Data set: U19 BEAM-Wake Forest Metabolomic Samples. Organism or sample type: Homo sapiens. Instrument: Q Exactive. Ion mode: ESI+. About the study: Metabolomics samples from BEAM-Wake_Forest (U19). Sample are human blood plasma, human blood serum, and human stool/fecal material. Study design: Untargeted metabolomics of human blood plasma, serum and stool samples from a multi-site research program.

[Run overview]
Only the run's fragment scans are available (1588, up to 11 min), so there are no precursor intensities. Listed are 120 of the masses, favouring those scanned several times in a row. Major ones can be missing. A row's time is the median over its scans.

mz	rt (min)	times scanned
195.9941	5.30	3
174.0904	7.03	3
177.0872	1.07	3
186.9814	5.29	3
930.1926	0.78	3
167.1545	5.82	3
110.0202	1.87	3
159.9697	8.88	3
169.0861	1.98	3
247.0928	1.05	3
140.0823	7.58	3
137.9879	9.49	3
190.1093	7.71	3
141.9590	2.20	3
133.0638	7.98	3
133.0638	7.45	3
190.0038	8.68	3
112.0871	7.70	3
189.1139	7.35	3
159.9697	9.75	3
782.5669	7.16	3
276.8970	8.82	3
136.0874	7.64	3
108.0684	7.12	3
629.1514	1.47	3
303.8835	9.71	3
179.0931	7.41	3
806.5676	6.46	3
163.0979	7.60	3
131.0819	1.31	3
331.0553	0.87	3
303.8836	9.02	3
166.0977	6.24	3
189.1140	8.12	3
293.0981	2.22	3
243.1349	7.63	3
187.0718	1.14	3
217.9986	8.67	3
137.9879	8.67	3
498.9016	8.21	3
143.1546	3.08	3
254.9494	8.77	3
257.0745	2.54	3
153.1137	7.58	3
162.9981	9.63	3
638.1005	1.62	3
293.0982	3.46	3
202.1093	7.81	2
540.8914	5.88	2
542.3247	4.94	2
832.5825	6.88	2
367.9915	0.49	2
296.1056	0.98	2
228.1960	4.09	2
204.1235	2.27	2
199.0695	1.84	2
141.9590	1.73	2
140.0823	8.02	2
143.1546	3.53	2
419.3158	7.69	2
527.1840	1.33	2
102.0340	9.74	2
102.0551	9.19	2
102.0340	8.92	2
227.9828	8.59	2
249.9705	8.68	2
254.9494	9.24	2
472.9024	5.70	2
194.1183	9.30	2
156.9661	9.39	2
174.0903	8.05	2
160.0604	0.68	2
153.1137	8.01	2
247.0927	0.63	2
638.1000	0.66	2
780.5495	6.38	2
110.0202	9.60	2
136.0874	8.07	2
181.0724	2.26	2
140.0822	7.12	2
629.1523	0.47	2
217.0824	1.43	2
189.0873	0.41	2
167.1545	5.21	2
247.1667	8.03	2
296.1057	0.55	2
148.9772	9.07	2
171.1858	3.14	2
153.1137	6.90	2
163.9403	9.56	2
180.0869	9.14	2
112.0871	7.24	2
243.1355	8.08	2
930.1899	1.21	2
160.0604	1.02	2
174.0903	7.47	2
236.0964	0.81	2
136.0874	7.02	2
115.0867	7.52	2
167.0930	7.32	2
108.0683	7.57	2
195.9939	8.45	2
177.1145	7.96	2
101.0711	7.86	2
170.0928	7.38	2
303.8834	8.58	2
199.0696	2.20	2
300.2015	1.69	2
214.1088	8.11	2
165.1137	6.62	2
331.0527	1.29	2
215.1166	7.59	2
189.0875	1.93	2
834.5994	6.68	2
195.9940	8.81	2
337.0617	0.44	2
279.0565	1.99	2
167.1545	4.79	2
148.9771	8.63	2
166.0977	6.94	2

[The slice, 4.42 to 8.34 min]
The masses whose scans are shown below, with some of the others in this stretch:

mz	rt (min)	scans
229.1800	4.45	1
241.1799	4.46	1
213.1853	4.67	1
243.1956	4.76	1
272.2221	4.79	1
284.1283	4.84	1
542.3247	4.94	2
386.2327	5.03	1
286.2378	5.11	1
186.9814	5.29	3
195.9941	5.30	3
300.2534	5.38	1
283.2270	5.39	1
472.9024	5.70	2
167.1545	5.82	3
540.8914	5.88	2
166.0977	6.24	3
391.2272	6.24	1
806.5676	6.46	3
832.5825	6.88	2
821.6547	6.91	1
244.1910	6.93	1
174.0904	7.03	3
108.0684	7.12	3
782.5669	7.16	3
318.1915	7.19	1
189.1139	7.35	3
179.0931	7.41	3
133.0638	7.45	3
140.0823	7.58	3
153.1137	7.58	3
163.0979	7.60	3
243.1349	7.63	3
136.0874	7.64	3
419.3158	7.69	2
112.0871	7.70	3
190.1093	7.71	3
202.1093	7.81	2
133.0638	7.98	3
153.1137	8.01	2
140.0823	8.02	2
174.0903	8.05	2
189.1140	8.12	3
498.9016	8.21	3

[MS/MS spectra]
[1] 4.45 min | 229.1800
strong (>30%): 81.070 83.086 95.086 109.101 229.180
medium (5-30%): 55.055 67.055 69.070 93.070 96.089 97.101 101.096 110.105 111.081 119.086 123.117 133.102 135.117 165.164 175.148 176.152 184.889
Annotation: The ion is C13H25O3+. (p = 1.00).
Peak formulas, by exact mass:
- 229.180 = precursor
- 175.148 = C13H19+ loss of 3 H2O
- 165.164 = C12H21+ loss of CH2O2 + H2O
- 135.117 = C10H15+
- 133.102 = C10H13+
- 123.117 = C9H15+ loss of C4H10O3
- 119.086 = C9H11+
- 111.081 = C7H11O+ loss of C6H14O2
- 109.101 = C8H13+ loss of C5H12O3
- 101.096 = C6H13O+ loss of C7H12O2
- 97.101 = C7H13+ loss of C6H12O3
- 95.086 = C7H11+ loss of C6H14O3
- 93.070 = C7H9+
- 83.086 = C6H11+ loss of C7H14O3
- 81.070 = C6H9+ loss of C7H16O3
- 69.070 = C5H9+ loss of C8H16O3
- 67.055 = C5H7+ loss of C8H18O3
- 55.055 = C4H7+ loss of C9H18O3

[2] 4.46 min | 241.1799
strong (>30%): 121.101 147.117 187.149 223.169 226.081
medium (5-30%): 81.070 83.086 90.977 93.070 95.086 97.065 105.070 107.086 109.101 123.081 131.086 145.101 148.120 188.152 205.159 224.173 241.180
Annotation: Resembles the [M+H]+ spectrum of FA 18:2;O (m/z 297.2424); the precursor differs by -C4H8. Ion C14H25O3+, neutral C14H24O3. The scaffold is a hypothesis.
Peak formulas, by exact mass:
- 241.180 = precursor
- 223.169 = C14H23O2+ loss of H2O
- 205.159 = C14H21O+ loss of 2 H2O
- 187.149 = C14H19+ loss of 3 H2O
- 147.117 = C11H15+
- 145.101 = C11H13+
- 131.086 = C10H11+
- 123.081 = C8H11O+ loss of C6H14O2
- 121.101 = C9H13+ loss of C5H12O3
- 109.101 = C8H13+ loss of C6H12O3
- 107.086 = C8H11+ loss of C6H14O3
- 105.070 = C8H9+
- 97.065 = C6H9O+ loss of C8H16O2
- 95.086 = C7H11+ loss of C7H14O3
- 93.070 = C7H9+ loss of C7H16O3
- 83.086 = C6H11+ loss of C8H14O3
- 81.070 = C6H9+ loss of C8H16O3

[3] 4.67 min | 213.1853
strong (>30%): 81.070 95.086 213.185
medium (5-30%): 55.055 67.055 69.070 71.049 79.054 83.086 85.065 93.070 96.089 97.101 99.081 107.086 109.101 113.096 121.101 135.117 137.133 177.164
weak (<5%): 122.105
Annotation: Ion C13H25O2+, likely [M+H]+ of C13H24O2; structure open. (p = 0.91).
Peak formulas, by exact mass:
- 213.185 = precursor
- 177.164 = C13H21+ loss of 2 H2O
- 137.133 = C10H17+ loss of C3H8O2
- 135.117 = C10H15+
- 113.096 = C7H13O+ loss of C6H12O
- 109.101 = C8H13+ loss of C5H12O2
- 107.086 = C8H11+
- 99.081 = C6H11O+ loss of C7H14O
- 97.101 = C7H13+ loss of C6H12O2
- 95.086 = C7H11+ loss of C6H14O2
- 93.070 = C7H9+
- 85.065 = C5H9O+ loss of C8H16O
- 83.086 = C6H11+ loss of C7H14O2
- 81.070 = C6H9+ loss of C7H16O2
- 79.054 = C6H7+
- 71.049 = C4H7O+ loss of C9H18O
- 69.070 = C5H9+ loss of C8H16O2
- 67.055 = C5H7+ loss of C8H18O2
- 55.055 = C4H7+ loss of C9H18O2

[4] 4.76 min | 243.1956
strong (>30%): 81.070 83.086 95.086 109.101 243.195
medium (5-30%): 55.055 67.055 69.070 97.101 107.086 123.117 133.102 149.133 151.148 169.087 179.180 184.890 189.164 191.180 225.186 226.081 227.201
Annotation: Level 3: related to FA 18:2;O, with -C4H6 (-54.0470 Da). That gives C14H26O3 ([M+H]+). The scaffold is a hypothesis.
Peak formulas, by exact mass:
- 243.195 = precursor
- 225.186 = C14H25O2+ loss of H2O
- 189.164 = C14H21+ loss of 3 H2O
- 149.133 = C11H17+
- 133.102 = C10H13+
- 123.117 = C9H15+ loss of C5H12O3
- 109.101 = C8H13+ loss of C6H14O3
- 107.086 = C8H11+
- 97.101 = C7H13+ loss of C7H14O3
- 95.086 = C7H11+ loss of C7H16O3
- 83.086 = C6H11+ loss of C8H16O3
- 81.070 = C6H9+ loss of C8H18O3
- 69.070 = C5H9+ loss of C9H18O3
- 67.055 = C5H7+ loss of C9H20O3
- 55.055 = C4H7+ loss of C10H20O3

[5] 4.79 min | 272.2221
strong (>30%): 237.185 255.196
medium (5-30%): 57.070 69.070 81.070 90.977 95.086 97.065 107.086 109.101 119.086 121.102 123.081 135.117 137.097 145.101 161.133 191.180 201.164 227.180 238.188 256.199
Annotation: The ion is C15H30NO3+. (p = 1.00).
Peak formulas, by exact mass:
- 255.196 = C15H27O3+ loss of NH3
- 237.185 = C15H25O2+ loss of H2O + NH3
- 201.164 = C15H21+
- 191.180 = C14H23+
- 161.133 = C12H17+
- 145.101 = C11H13+
- 137.097 = C9H13O+
- 135.117 = C10H15+
- 123.081 = C8H11O+
- 121.102 = C9H13+
- 119.086 = C9H11+
- 109.101 = C8H13+ loss of C7H17NO3
- 107.086 = C8H11+
- 97.065 = C6H9O+ loss of C9H21NO2
- 95.086 = C7H11+ loss of C8H19NO3
- 81.070 = C6H9+ loss of C9H21NO3
- 69.070 = C5H9+
- 57.070 = C4H9+

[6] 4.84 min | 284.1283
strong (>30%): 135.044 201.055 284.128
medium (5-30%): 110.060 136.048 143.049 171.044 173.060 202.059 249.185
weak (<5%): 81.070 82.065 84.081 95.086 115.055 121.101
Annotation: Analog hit: Piperine | O=C(C=CC=Cc1ccc2c(c1)OCO2)N1CCCCC1 | [M+H]+ | delta -2.0157 | -H2. That gives C17H17NO3 ([M+H]+). The formula is firmer than the structure.
Peak formulas, by exact mass:
- 284.128 = precursor
- 201.055 = C12H9O3+ loss of C5H9N
- 173.060 = C11H9O2+ loss of C6H9NO
- 171.044 = C11H7O2+ loss of C6H11NO
- 143.049 = C10H7O+ loss of C7H11NO2
- 135.044 = C8H7O2+ loss of C9H11NO
- 115.055 = C9H7+ loss of C8H11NO3
- 110.060 = C6H8NO+ loss of C11H10O2
- 84.081 = C5H10N+
- 82.065 = C5H8N+

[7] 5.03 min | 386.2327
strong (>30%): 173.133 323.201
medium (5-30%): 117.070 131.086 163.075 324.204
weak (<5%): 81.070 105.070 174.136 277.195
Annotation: The ion is C23H32NO4+. (p = 0.98). Likely class: Prenol lipids.
Peak formulas, by exact mass:
- 323.201 = C22H27O2+ loss of CH5NO2
- 277.195 = C21H25+ loss of C2H7NO4
- 173.133 = C13H17+
- 163.075 = C10H11O2+
- 131.086 = C10H11+
- 117.070 = C9H9+
- 105.070 = C8H9+

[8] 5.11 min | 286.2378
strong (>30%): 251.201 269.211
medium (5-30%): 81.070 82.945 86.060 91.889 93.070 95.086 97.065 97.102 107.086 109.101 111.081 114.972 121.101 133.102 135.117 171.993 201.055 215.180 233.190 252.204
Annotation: Ion C16H32NO3+, likely [M+NH4]+ of C16H28O3; structure open. (p = 0.90).
Chance of each structure for C16H28O3 [M+NH4]+:
- O=C(O)CCCCCCCCCCC1CCC(=O)C1 (in silico) (0.07)
- 11-(2-oxocyclopentyl)undecanoic acid, O=C(O)CCCCCCCCCCC1CCCC1=O (0.03)
- none of these (0.90)
Peak formulas, by exact mass:
- 269.211 = C16H29O3+ loss of NH3
- 251.201 = C16H27O2+ loss of H2O + NH3
- 233.190 = C16H25O+ loss of 2 H2O + NH3
- 215.180 = C16H23+
- 135.117 = C10H15+
- 133.102 = C10H13+
- 121.101 = C9H13+
- 111.081 = C7H11O+ loss of C9H21NO2
- 109.101 = C8H13+ loss of C8H19NO3
- 107.086 = C8H11+
- 97.102 = C7H13+ loss of C9H19NO3
- 97.065 = C6H9O+ loss of C10H23NO2
- 95.086 = C7H11+ loss of C9H21NO3
- 93.070 = C7H9+
- 81.070 = C6H9+

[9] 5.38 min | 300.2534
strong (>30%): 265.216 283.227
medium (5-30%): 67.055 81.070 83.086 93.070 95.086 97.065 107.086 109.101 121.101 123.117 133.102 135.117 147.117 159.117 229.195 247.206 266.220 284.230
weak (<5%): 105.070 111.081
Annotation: Ion C17H34NO3+, likely [M+NH4]+ of C17H30O3; structure open. (p = 0.97).
Peak formulas, by exact mass:
- 283.227 = C17H31O3+ loss of NH3
- 265.216 = C17H29O2+ loss of H2O + NH3
- 247.206 = C17H27O+ loss of 2 H2O + NH3
- 229.195 = C17H25+
- 159.117 = C12H15+
- 147.117 = C11H15+
- 135.117 = C10H15+
- 133.102 = C10H13+
- 123.117 = C9H15+ loss of C8H19NO3
- 121.101 = C9H13+
- 111.081 = C7H11O+ loss of C10H23NO2
- 109.101 = C8H13+ loss of C9H21NO3
- 107.086 = C8H11+
- 105.070 = C8H9+
- 97.065 = C6H9O+
- 95.086 = C7H11+
- 93.070 = C7H9+
- 83.086 = C6H11+
- 81.070 = C6H9+
- 67.055 = C5H7+

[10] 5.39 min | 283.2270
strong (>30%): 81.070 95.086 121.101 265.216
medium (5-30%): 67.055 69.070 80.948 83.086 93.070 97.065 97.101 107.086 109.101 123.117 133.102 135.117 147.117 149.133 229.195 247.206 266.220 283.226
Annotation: Appears at about the same time as scan 9, and together they fit one molecule, C17H30O3, as [M+NH4]+ there and [M+H]+ here. The ion is then C17H31O3+.
Peak formulas, by exact mass:
- 283.226 = precursor
- 265.216 = C17H29O2+ loss of H2O
- 149.133 = C11H17+ loss of C6H14O3
- 135.117 = C10H15+ loss of C7H16O3
- 133.102 = C10H13+
- 123.117 = C9H15+ loss of C8H16O3
- 121.101 = C9H13+ loss of C8H18O3
- 109.101 = C8H13+ loss of C9H18O3
- 107.086 = C8H11+ loss of C9H20O3
- 97.101 = C7H13+ loss of C10H18O3
- 97.065 = C6H9O+ loss of C11H22O2
- 95.086 = C7H11+ loss of C10H20O3
- 93.070 = C7H9+ loss of C10H22O3
- 83.086 = C6H11+
- 81.070 = C6H9+
- 69.070 = C5H9+
- 67.055 = C5H7+

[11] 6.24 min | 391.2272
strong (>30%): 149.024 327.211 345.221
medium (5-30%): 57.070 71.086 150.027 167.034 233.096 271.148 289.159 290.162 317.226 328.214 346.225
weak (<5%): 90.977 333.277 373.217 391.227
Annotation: Best ion formula, uncertain: C26H31O3+. (p = 0.62).
Peak formulas, by exact mass:
- 391.227 = precursor
- 373.217 = C26H29O2+ loss of H2O
- 345.221 = C25H29O+ loss of CH2O2
- 327.211 = C25H27+ loss of CH2O2 + H2O
- 317.226 = C24H29+ loss of C2H2O3
- 289.159 = C21H21O+ loss of C5H10O2
- 271.148 = C21H19+ loss of C5H12O3
- 233.096 = C17H13O+ loss of C9H18O2
- 149.024 = C8H5O3+
- 71.086 = C5H11+
- 57.070 = C4H9+

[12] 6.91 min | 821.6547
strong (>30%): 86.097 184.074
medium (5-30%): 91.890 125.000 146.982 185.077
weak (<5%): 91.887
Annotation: The ion is C46H91N2NaO6P+. (p = 0.94).
Peak formulas, by exact mass:
- 146.982 = C2H5NaO4P+
- 86.097 = C5H12N+

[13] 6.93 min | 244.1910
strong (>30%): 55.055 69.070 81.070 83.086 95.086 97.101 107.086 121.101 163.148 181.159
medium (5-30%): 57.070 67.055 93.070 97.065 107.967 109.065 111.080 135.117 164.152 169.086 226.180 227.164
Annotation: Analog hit: Brassylic acid | O=C(O)CCCCCCCCCCCC(=O)O | [M+H]+ | delta -0.9840 | +HN -O. Likely C13H25NO3, observed as [M+H]+. Likely change: O replaced by NH (such as acid to amide). The link is tentative.
Peak formulas, by exact mass:
- 227.164 = C13H23O3+ loss of NH3
- 226.180 = C13H24NO2+ loss of H2O
- 181.159 = C12H21O+ loss of CH5NO2
- 163.148 = C12H19+
- 135.117 = C10H15+
- 121.101 = C9H13+
- 111.080 = C7H11O+ loss of C6H15NO2
- 107.086 = C8H11+
- 97.101 = C7H13+ loss of C6H13NO3
- 97.065 = C6H9O+ loss of C7H17NO2
- 95.086 = C7H11+ loss of C6H15NO3
- 93.070 = C7H9+
- 83.086 = C6H11+ loss of C7H15NO3
- 81.070 = C6H9+ loss of C7H17NO3
- 69.070 = C5H9+ loss of C8H17NO3
- 67.055 = C5H7+ loss of C8H19NO3
- 57.070 = C4H9+ loss of C9H17NO3
- 55.055 = C4H7+ loss of C9H19NO3

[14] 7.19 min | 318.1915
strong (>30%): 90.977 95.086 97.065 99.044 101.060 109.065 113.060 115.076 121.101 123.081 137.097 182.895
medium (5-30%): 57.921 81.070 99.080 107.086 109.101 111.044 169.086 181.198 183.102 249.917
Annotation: Ion C15H28NO6+, likely [M+NH4]+ of C15H24O6; structure open. (p = 0.84).
Peak formulas, by exact mass:
- 183.102 = C10H15O3+ loss of C5H13NO3
- 169.086 = C9H13O3+ loss of C6H15NO3
- 137.097 = C9H13O+ loss of C6H15NO5
- 123.081 = C8H11O+ loss of C7H17NO5
- 121.101 = C9H13+ loss of C6H15NO6
- 115.076 = C6H11O2+
- 113.060 = C6H9O2+
- 111.044 = C6H7O2+
- 109.101 = C8H13+
- 109.065 = C7H9O+
- 107.086 = C8H11+
- 101.060 = C5H9O2+
- 99.080 = C6H11O+
- 99.044 = C5H7O2+
- 97.065 = C6H9O+
- 95.086 = C7H11+
- 81.070 = C6H9+

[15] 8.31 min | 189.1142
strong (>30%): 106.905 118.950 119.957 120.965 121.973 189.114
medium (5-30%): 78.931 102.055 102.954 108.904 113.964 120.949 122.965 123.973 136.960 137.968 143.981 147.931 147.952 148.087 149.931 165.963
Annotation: Best ion formula, uncertain: C10H13N4+. This spectrum alone may not be enough to confirm it. Much of the strong signal is not assigned to this ion.

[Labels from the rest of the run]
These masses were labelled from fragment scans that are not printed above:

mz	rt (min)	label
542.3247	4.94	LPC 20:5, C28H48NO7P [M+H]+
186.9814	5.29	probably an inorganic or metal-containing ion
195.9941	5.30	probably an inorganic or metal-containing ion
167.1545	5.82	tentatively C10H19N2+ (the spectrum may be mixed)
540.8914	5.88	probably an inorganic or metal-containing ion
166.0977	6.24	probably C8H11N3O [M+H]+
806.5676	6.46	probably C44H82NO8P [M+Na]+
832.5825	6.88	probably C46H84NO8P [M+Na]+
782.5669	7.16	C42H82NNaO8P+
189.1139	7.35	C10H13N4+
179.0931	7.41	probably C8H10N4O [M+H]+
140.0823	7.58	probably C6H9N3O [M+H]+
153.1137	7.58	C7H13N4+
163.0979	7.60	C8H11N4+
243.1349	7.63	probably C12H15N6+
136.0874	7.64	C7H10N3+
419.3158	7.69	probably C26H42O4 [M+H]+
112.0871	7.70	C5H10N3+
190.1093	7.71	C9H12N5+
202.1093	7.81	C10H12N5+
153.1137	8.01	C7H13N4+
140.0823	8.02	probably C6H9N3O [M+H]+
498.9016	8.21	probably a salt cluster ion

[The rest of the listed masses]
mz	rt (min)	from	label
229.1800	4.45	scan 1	C13H25O3+
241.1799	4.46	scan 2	probably C14H24O3 [M+H]+
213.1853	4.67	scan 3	probably C13H24O2 [M+H]+
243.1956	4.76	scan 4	probably C14H26O3 [M+H]+
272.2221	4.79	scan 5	C15H30NO3+
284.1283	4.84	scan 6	probably C17H17NO3 [M+H]+
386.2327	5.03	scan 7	C23H32NO4+
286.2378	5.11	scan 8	probably C16H28O3 [M+NH4]+
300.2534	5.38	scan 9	probably C17H30O3 [M+NH4]+
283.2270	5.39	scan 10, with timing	probably [M+H]+ of the molecule that gives 300.2534 (C17H30O3)
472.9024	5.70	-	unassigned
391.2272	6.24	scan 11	tentatively C26H31O3+
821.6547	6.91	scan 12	C46H91N2NaO6P+
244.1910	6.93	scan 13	probably C13H25NO3 [M+H]+
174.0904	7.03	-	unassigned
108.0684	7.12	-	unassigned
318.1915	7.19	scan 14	probably C15H24O6 [M+NH4]+
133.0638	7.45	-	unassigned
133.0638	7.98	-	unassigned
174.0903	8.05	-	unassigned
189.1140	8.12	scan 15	tentatively C10H13N4+ (the spectrum may be mixed)

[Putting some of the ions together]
- At 5.38 min, 2 masses probably come from one molecule, C17H30O3: 300.2534 [M+NH4]+ and 283.2270 [M+H]+.